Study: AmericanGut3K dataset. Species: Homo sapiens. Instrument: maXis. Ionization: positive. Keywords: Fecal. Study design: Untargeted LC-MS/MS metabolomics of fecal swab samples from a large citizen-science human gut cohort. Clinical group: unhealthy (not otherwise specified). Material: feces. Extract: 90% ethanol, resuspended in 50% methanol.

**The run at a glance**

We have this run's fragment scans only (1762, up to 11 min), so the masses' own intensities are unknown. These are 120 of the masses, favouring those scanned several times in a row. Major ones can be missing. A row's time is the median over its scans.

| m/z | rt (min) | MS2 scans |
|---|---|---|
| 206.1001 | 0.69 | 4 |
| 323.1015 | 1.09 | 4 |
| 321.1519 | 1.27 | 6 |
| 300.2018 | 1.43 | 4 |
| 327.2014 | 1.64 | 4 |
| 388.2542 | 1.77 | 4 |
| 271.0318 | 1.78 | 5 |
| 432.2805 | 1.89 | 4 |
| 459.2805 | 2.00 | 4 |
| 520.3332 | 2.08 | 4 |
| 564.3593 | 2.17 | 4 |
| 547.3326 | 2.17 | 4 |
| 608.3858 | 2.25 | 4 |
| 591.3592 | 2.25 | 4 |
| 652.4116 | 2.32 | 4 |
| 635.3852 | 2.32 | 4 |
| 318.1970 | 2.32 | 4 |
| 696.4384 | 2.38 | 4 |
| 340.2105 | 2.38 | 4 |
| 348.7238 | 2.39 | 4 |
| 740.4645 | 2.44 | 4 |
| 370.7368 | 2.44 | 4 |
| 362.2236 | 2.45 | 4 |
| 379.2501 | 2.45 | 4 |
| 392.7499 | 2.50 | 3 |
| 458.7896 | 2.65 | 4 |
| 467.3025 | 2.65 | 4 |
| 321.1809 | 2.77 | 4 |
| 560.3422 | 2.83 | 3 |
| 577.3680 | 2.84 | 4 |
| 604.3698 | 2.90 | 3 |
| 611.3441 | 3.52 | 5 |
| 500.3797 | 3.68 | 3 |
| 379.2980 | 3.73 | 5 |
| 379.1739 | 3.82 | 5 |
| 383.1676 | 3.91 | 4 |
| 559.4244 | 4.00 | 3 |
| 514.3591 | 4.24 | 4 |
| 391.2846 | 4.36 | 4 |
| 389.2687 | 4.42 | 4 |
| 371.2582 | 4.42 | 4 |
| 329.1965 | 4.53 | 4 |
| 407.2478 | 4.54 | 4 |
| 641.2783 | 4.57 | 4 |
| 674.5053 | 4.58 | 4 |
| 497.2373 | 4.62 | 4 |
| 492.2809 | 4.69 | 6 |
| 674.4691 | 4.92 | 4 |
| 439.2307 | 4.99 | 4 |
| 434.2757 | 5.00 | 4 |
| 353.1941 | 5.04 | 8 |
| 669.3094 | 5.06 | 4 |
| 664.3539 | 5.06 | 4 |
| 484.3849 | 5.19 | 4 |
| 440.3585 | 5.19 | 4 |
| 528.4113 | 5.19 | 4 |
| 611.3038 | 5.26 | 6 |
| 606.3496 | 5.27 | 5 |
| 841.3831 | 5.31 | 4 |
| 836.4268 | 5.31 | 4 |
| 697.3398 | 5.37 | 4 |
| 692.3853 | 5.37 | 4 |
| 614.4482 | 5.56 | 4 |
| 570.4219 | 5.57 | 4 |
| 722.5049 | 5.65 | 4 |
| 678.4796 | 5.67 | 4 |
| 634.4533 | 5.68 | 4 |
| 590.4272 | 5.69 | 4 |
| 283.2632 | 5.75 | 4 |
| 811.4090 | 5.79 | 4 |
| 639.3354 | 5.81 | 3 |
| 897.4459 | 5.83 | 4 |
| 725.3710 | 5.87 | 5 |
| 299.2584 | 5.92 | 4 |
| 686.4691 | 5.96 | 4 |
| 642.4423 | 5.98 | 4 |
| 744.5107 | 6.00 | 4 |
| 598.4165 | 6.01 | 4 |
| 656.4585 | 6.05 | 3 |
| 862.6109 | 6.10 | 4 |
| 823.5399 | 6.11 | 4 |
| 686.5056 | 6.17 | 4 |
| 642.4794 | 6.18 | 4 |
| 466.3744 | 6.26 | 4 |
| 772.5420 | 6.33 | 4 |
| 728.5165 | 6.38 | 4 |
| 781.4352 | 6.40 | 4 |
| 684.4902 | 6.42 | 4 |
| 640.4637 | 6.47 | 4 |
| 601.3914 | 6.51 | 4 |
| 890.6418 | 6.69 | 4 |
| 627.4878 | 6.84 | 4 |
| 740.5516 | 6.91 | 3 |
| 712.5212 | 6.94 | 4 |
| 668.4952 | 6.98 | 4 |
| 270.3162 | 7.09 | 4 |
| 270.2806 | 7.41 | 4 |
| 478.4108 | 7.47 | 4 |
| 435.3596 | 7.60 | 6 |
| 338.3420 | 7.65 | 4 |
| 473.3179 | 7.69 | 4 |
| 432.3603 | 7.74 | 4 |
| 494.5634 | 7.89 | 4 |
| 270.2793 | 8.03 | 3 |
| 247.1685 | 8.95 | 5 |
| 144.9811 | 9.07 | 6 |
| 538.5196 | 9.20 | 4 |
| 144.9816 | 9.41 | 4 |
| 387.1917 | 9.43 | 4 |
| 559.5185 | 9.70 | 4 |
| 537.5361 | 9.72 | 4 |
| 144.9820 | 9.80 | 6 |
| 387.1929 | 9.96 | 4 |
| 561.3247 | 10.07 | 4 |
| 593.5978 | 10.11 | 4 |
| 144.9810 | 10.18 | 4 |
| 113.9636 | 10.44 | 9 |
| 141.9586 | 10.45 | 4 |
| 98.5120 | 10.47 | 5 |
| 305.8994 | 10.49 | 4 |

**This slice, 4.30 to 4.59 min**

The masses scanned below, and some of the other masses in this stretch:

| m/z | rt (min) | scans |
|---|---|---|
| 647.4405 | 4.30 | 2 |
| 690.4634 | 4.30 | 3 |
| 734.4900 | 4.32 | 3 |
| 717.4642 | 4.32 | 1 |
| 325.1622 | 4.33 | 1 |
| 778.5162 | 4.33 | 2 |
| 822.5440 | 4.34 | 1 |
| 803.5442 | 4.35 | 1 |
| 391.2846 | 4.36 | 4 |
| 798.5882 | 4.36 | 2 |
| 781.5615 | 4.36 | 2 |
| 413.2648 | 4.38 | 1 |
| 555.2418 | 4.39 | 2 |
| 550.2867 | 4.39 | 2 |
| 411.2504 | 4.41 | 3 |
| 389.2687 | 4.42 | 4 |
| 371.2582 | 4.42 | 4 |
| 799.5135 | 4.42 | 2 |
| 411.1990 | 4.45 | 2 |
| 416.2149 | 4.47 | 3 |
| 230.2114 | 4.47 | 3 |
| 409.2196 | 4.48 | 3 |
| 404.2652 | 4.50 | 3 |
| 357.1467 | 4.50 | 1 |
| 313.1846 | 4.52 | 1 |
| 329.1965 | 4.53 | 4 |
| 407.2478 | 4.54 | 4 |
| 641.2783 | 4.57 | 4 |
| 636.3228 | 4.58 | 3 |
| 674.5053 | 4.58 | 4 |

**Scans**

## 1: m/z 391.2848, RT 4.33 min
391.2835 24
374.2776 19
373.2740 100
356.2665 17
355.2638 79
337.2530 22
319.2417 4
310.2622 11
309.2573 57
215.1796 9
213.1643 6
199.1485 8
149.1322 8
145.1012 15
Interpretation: 12-Ketolithocholic acid, C24H38O4, [M+H]+, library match (level 2). SMILES CC(CCC(=O)O)C1CCC2C3CCC4CC(O)CCC4(C)C3CC(=O)C12C Regioisomers cannot be ruled out by MS2. Compound class: Steroids and steroid derivatives.
Annotated peaks: 145.1012: C11H13+; 149.1322: C11H17+; 199.1485: C15H19+; 213.1643: C16H21+; 215.1796: C16H23+; 309.2573: C23H33+; 319.2417: C24H31+; 337.2530: C24H33O+ loss of 3 H2O; 355.2638: C24H35O2+ loss of 2 H2O; 373.2740: C24H37O3+ loss of H2O; 391.2835: C24H39O4+ (precursor)

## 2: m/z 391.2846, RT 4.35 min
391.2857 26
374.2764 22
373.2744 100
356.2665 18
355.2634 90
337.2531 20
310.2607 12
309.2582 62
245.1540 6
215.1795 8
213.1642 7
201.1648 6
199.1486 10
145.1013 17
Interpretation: [M+H]+, C24H38O4, CC(CCC(=O)O)C1CCC2C3CCC4CC(O)CCC4(C)C3CC(=O)C12C, 12-Ketolithocholic acid [level 2] No standard was run, so an isomer is possible. (Steroids and steroid derivatives).
Annotated peaks: 145.1013: C11H13+; 199.1486: C15H19+; 213.1642: C16H21+; 215.1795: C16H23+; 245.1540: C16H21O2+; 309.2582: C23H33+; 337.2531: C24H33O+ loss of 3 H2O; 355.2634: C24H35O2+ loss of 2 H2O; 373.2744: C24H37O3+ loss of H2O; 391.2857: C24H39O4+ (precursor)

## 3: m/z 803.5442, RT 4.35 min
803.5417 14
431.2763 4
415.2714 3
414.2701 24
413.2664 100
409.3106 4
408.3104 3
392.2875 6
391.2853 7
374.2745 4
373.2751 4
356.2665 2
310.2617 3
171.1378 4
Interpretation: Comes out with scan 1, and the two masses fit one molecule, C24H38O4, as [M+H]+ there and [2M+Na]+ here. That would make the ion C48H76NaO8+.
Annotated peaks: 171.1378: C10H19O2+; 373.2751: C24H37O3+; 391.2853: C24H39O4+; 803.5417: C48H76NaO8+ (precursor)

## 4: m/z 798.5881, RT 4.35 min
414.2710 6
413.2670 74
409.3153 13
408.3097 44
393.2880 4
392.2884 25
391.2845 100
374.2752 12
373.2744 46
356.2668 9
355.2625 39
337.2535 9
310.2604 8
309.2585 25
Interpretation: Comes out with scan 1, and together they fit one molecule, C24H38O4, as [M+H]+ there and [2M+NH4]+ here. From this scan alone: [2M+NH4]+ of C24H38O4; a weak lead is 3a,7k-chenodeoxy-cholic-acid, CC(CCC(=O)O)C1CCC2C3C(=O)CC4CC(O)CCC4(C)C3CCC12C or something close to it. (p = 0.56). Likely class: Steroids and steroid derivatives. This ion alone may not settle the call.
Annotated peaks: 309.2585: C23H33+; 337.2535: C24H33O+; 355.2625: C24H35O2+; 373.2744: C24H37O3+; 391.2845: C24H39O4+; 408.3097: C24H42NO4+; 413.2670: C26H37O4+

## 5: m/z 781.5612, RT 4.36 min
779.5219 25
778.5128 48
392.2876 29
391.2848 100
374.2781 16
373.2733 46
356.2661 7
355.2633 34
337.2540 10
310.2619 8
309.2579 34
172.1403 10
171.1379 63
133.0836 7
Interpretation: Comes out with scan 1, and together they fit one molecule, C24H38O4, as [M+H]+ there and [2M+H]+ here. That would make the ion C48H77O8+.
Annotated peaks: 171.1379: C10H19O2+; 309.2579: C23H33+; 337.2540: C24H33O+; 355.2633: C24H35O2+; 373.2733: C24H37O3+; 391.2848: C24H39O4+

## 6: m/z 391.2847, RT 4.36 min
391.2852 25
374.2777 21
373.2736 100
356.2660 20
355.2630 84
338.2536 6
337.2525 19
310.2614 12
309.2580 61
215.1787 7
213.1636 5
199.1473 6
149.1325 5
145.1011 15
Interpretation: [M+H]+ of 12-Ketolithocholic acid (C24H38O4); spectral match. CC(CCC(=O)O)C1CCC2C3CCC4CC(O)CCC4(C)C3CC(=O)C12C Regioisomers cannot be ruled out by MS2. Compound class: Lipids and lipid-like molecules / Steroids and steroid derivatives.
Annotated peaks: 145.1011: C11H13+; 149.1325: C11H17+; 199.1473: C15H19+; 213.1636: C16H21+; 215.1787: C16H23+; 309.2580: C23H33+; 337.2525: C24H33O+ loss of 3 H2O; 355.2630: C24H35O2+ loss of 2 H2O; 373.2736: C24H37O3+ loss of H2O; 391.2852: C24H39O4+ (precursor)

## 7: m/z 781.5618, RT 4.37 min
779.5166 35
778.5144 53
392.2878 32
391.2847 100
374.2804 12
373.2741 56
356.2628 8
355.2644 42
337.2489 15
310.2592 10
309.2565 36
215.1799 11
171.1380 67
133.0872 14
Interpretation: Comes out with scan 1, and together they fit one molecule, C24H38O4, as [M+H]+ there and [2M+H]+ here. The ion is then C48H77O8+.
Annotated peaks: 171.1380: C10H19O2+; 215.1799: C16H23+; 309.2565: C23H33+; 355.2644: C24H35O2+; 373.2741: C24H37O3+; 391.2847: C24H39O4+

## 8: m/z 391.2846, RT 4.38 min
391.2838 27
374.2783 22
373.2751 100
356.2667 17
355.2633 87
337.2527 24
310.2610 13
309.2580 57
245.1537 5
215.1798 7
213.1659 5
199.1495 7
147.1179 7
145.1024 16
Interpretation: Putatively 12-Ketolithocholic acid (C24H38O4, [M+H]+): CC(CCC(=O)O)C1CCC2C3CCC4CC(O)CCC4(C)C3CC(=O)C12C. Class: Steroids and steroid derivatives.
Annotated peaks: 215.1798: C16H23+; 245.1537: C16H21O2+; 309.2580: C23H33+; 337.2527: C24H33O+ loss of 3 H2O; 355.2633: C24H35O2+ loss of 2 H2O; 373.2751: C24H37O3+ loss of H2O; 391.2838: C24H39O4+ (precursor)

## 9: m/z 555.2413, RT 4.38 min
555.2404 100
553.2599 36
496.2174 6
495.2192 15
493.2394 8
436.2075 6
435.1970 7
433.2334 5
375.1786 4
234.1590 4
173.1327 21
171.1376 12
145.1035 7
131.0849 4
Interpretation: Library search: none. Formula: undetermined. Precursor loses C2H4O2 to 495.2192. Fragments with one fitting formula: 173.1327 C13H17+, 131.0849 C10H11+.

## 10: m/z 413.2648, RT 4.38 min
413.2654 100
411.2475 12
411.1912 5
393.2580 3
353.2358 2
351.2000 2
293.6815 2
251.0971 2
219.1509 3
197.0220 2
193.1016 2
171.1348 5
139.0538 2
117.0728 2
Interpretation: Elutes with scan 1, and the two masses fit one molecule, C24H38O4, as [M+H]+ there and [M+Na]+ here. So this ion is probably C24H38NaO4+.

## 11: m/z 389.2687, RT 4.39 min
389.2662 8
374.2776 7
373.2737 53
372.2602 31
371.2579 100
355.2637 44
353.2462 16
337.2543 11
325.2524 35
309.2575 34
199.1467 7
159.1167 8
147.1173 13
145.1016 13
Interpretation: Ion formula C24H37O4+; adduct and structure open. (p = 1.00).
Annotated peaks: 145.1016: C11H13+; 147.1173: C11H15+; 159.1167: C12H15+; 199.1467: C15H19+; 309.2575: C23H33+ loss of CH4O4; 325.2524: C23H33O+ loss of CH2O2 + H2O; 353.2462: C24H33O2+ loss of 2 H2O; 371.2579: C24H35O3+ loss of H2O; 389.2662: C24H37O4+ (precursor)

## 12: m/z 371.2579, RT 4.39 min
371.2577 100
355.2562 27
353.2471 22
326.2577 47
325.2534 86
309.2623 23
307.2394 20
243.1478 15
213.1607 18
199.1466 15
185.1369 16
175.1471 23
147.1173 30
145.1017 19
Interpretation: Ion formula C24H35O3+; adduct and structure open. (p = 1.00).
Annotated peaks: 145.1017: C11H13+; 147.1173: C11H15+; 175.1471: C13H19+; 199.1466: C15H19+; 307.2394: C23H31+ loss of CH2O2 + H2O; 325.2534: C23H33O+ loss of CH2O2; 326.2577: C23H34O+•; 353.2471: C24H33O2+ loss of H2O; 371.2577: C24H35O3+ (precursor)

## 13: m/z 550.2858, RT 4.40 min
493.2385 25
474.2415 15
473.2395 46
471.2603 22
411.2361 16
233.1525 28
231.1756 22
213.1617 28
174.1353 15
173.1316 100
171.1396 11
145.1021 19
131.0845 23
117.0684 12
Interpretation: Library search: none. Formula: undetermined. Fragments with one fitting formula: 173.1316 C13H17+, 131.0845 C10H11+.

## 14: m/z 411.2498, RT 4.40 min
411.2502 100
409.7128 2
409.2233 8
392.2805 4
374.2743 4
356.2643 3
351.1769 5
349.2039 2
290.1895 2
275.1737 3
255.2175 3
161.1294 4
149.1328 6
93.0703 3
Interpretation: Ion formula C24H36NaO4+; adduct and structure open. This ion alone may not settle the call.

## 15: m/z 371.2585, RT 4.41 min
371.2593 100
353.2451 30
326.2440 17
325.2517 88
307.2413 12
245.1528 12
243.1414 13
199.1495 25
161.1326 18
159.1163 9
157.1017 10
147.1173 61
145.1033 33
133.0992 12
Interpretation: Ion formula C24H35O3+; adduct and structure open. (p = 1.00). Likely class: Steroids and steroid derivatives.
Annotated peaks: 147.1173: C11H15+; 157.1017: C12H13+; 159.1163: C12H15+; 161.1326: C12H17+; 245.1528: C16H21O2+; 307.2413: C23H31+ loss of CH2O2 + H2O; 325.2517: C23H33O+ loss of CH2O2; 353.2451: C24H33O2+ loss of H2O; 371.2593: C24H35O3+ (precursor)
Ranked candidates for C24H34O3 [M+H]+: CC(CCC(=O)O)C1CCC2C3C=CC4C=CCCC4(C)C3CC(=O)C12C (in silico), p=0.10; 3-Oxo-5beta-chola-8(14),11-dien-24-oic Acid, CC(CCC(=O)O)C1CCC2=C3CCC4CC(=O)CCC4(C)C3C=CC21C, p=0.04; other, p=0.86

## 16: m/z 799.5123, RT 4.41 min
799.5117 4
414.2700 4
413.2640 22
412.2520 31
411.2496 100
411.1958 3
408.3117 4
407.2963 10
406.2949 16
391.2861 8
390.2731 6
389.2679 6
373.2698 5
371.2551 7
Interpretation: Ion formula C48H72NaO8+; adduct and structure open. (p = 1.00).
Annotated peaks: 373.2698: C22H38NaO3+; 407.2963: C28H39O2+; 413.2640: C24H38NaO4+; 799.5117: C48H72NaO8+ (precursor)

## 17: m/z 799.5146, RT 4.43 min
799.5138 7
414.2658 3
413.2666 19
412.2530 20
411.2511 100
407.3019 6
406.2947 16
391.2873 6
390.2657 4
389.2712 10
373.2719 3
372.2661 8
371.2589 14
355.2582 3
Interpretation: Ion formula C48H72NaO8+; adduct and structure open. (p = 1.00). Likely class: Steroids and steroid derivatives.
Annotated peaks: 371.2589: C24H35O3+; 407.3019: C21H43O7+; 799.5138: C48H72NaO8+ (precursor)

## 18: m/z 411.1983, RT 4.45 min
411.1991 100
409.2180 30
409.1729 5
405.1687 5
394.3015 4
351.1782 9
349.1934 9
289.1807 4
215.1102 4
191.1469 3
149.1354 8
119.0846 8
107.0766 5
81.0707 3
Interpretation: Best ion formula, uncertain: C19H32NaO8+.

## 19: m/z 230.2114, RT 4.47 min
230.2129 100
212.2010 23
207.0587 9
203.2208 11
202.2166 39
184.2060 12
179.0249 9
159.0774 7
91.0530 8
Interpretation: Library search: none. Formula candidates: C13H28NO2+ 0.90. The first would be C13H27NO2 as [M+H]+. Under C13H28NO2+: assigned ions: 212.2010 C13H26NO+, 202.2166 C12H28NO+, 184.2060 C12H26N+. Precursor loses H2O to 212.2010, CO to 202.2166, CH2O2 to 184.2060.

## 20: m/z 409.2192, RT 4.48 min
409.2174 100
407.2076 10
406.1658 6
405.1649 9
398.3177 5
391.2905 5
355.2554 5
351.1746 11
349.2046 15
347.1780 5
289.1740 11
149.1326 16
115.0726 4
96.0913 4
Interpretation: Best ion formula, uncertain: C20H34NaO7+.

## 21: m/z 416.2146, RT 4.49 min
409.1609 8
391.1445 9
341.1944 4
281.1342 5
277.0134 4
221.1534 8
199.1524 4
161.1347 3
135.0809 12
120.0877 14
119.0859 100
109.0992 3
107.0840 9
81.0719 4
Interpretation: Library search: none. Formula: undetermined. Fragments with one fitting formula: 135.0809 C9H11O+, 119.0859 C9H11+.

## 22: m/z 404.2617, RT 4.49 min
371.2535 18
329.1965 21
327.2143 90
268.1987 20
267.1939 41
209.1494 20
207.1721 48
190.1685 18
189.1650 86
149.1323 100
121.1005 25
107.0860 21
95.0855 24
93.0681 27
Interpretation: Likely formula C20H34O7 ([M+NH4]+, ion C20H38NO7+). (p = 0.95).
Annotated peaks: 95.0855: C7H11+; 107.0860: C8H11+; 121.1005: C9H13+; 149.1323: C11H17+; 267.1939: C16H27O3+; 327.2143: C18H31O5+ loss of C2H7NO2; 329.1965: C17H29O6+ loss of C3H9NO

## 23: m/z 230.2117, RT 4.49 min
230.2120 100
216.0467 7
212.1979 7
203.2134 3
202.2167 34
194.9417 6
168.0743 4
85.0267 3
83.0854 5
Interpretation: Ion formula C13H28NO2+; adduct and structure open. (p = 0.91).
Annotated peaks: 83.0854: C6H11+; 202.2167: C12H28NO+ loss of CO; 230.2120: C13H28NO2+ (precursor)

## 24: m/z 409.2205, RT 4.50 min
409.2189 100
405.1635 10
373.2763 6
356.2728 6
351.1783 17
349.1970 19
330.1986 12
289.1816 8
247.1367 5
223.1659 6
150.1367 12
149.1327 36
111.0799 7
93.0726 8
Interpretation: Appears at about the same time as scan 22, and together they fit one molecule, C20H34O7, as [M+NH4]+ there and [M+Na]+ here. That would make the ion C20H34NaO7+.
Annotated peaks: 111.0799: C7H11O+; 149.1327: C11H17+; 223.1659: C12H24NaO2+; 349.1970: C18H30NaO5+ loss of C2H4O2; 409.2189: C20H34NaO7+ (precursor)

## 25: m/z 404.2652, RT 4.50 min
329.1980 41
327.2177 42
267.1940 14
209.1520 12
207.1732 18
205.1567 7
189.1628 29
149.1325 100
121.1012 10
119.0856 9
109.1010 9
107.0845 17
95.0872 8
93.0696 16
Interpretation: Likely formula C20H34O7 ([M+NH4]+, ion C20H38NO7+). (p = 0.95).
Annotated peaks: 93.0696: C7H9+; 107.0845: C8H11+; 109.1010: C8H13+; 119.0856: C9H11+; 121.1012: C9H13+; 149.1325: C11H17+; 189.1628: C14H21+; 207.1732: C14H23O+; 209.1520: C13H21O2+; 267.1940: C16H27O3+; 327.2177: C18H31O5+ loss of C2H7NO2

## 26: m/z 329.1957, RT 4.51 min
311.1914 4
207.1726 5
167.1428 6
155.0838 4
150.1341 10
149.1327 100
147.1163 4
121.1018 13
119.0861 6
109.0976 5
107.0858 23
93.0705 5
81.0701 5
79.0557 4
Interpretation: Likely formula C17H28O6 ([M+H]+, ion C17H29O6+). (p = 0.85). Likely class: Carboxylic acids and derivatives.
Annotated peaks: 81.0701: C6H9+; 93.0705: C7H9+; 107.0858: C8H11+; 119.0861: C9H11+; 121.1018: C9H13+; 147.1163: C11H15+; 149.1327: C11H17+; 167.1428: C11H19O+; 207.1726: C14H23O+

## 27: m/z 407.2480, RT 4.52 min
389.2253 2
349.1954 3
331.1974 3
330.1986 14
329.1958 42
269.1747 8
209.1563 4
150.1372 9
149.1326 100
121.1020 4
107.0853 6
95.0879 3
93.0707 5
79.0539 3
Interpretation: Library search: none. Formula: undetermined. Fragments with one fitting formula: 149.1326 C11H17+, 107.0853 C8H11+.

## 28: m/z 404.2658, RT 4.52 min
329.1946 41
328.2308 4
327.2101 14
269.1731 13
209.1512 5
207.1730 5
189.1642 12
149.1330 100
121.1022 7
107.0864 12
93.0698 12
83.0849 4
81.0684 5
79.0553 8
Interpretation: Likely formula C20H34O7 ([M+NH4]+, ion C20H38NO7+). (p = 0.94).
Annotated peaks: 93.0698: C7H9+; 149.1330: C11H17+; 189.1642: C14H21+; 207.1730: C14H23O+; 269.1731: C15H25O4+; 329.1946: C17H29O6+ loss of C3H9NO

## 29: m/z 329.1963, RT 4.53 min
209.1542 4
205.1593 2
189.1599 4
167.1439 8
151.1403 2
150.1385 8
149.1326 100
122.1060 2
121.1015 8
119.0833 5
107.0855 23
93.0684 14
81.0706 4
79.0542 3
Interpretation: Likely formula C17H28O6 ([M+H]+, ion C17H29O6+). (p = 0.87). Likely class: Carboxylic acids and derivatives.
Annotated peaks: 81.0706: C6H9+; 107.0855: C8H11+; 121.1015: C9H13+; 149.1326: C11H17+; 209.1542: C13H21O2+

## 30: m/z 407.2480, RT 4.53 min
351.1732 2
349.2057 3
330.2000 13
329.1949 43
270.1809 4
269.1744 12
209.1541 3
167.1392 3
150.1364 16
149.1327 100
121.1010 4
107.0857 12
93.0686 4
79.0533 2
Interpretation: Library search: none. Formula: undetermined. Fragments with one fitting formula: 149.1327 C11H17+, 107.0857 C8H11+.

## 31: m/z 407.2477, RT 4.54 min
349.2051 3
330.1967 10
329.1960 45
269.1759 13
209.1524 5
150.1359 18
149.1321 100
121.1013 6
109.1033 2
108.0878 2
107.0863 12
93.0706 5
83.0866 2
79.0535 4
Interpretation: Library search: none. Formula: undetermined. Fragments with one fitting formula: 149.1321 C11H17+, 121.1013 C9H13+, 107.0863 C8H11+.

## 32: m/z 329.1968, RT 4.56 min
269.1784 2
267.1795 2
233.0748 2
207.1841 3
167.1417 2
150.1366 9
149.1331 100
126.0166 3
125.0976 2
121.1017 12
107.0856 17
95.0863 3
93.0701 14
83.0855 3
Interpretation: Likely formula C17H28O6 ([M+H]+, ion C17H29O6+). (p = 0.87). Likely class: Carboxylic acids and derivatives.
Annotated peaks: 93.0701: C7H9+; 107.0856: C8H11+; 121.1017: C9H13+; 149.1331: C11H17+

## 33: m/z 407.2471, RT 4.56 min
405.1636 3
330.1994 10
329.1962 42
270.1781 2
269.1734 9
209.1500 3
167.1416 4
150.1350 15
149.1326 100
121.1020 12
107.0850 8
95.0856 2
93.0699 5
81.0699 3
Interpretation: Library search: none. Formula: undetermined. Fragments with one fitting formula: 149.1326 C11H17+, 107.0850 C8H11+, 93.0699 C7H9+.

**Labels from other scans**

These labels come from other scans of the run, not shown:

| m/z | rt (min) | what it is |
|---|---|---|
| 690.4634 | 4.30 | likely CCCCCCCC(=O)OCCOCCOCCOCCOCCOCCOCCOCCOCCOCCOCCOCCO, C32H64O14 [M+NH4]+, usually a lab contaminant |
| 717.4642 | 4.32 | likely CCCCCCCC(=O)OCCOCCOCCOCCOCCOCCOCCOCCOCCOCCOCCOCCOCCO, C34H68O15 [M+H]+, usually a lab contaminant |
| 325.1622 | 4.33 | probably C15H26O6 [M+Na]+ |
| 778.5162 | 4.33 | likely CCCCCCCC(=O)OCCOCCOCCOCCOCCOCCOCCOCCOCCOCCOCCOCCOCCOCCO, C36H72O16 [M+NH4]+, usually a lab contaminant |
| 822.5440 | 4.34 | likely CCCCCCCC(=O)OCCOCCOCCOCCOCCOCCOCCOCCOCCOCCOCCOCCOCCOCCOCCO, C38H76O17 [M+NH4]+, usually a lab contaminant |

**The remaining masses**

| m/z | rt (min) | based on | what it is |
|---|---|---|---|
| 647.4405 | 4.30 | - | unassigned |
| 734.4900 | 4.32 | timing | probably [M+NH4]+ of the molecule that gives 717.4642 (C34H68O15), usually a lab contaminant |
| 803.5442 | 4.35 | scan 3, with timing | probably [2M+Na]+ of the molecule that gives 391.2846 (putatively 12-Ketolithocholic acid) |
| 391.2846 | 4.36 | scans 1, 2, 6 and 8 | putatively 12-Ketolithocholic acid, C24H38O4 [M+H]+ |
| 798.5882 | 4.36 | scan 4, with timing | tentatively 3a,7k-chenodeoxy-cholic-acid or an isomer, C24H38O4 [2M+NH4]+, though it may just be [2M+NH4]+ of the molecule that gives 391.2846 (putatively 12-Ketolithocholic acid) |
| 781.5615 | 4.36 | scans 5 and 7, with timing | probably [2M+H]+ of the molecule that gives 391.2846 (putatively 12-Ketolithocholic acid) |
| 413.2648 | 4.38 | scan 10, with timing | probably [M+Na]+ of the molecule that gives 391.2846 (putatively 12-Ketolithocholic acid) |
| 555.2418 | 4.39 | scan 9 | unassigned |
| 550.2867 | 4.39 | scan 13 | unassigned |
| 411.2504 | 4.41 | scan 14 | probably C24H36NaO4+ |
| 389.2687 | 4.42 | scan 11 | C24H37O4+ |
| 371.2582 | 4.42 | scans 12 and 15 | C24H35O3+ |
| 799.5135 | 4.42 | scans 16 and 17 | C48H72NaO8+ |
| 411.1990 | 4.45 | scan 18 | tentatively C19H32NaO8+ |
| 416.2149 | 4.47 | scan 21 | unassigned |
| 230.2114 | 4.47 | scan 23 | C13H28NO2+ |
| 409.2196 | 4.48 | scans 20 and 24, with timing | probably [M+Na]+ of the molecule that gives 404.2652 (C20H34O7) |
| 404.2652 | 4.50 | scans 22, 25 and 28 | probably C20H34O7 [M+NH4]+ |
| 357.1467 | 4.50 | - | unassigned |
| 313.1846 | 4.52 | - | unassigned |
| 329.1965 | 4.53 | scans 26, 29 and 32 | probably C17H28O6 [M+H]+ |
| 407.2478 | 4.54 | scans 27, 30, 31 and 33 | unassigned |
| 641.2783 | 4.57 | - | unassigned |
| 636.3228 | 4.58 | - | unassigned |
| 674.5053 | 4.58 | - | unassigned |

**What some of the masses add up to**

- At 4.32 min, 2 masses probably come from one molecule, likely CCCCCCCC(=O)OCCOCCOCCOCCOCCOCCOCCOCCOCCOCCOCCOCCOCCO (C34H68O15), usually a lab contaminant: 717.4642 [M+H]+ and 734.4900 [M+NH4]+.
- At 4.36 min, 4 masses probably come from one molecule, putatively 12-Ketolithocholic acid (C24H38O4): 391.2846 [M+H]+, 413.2648 [M+Na]+, 781.5615 [2M+H]+ and 803.5442 [2M+Na]+.
- At 4.50 min, 2 masses probably come from one molecule, C20H34O7: 404.2652 [M+NH4]+ and 409.2196 [M+Na]+.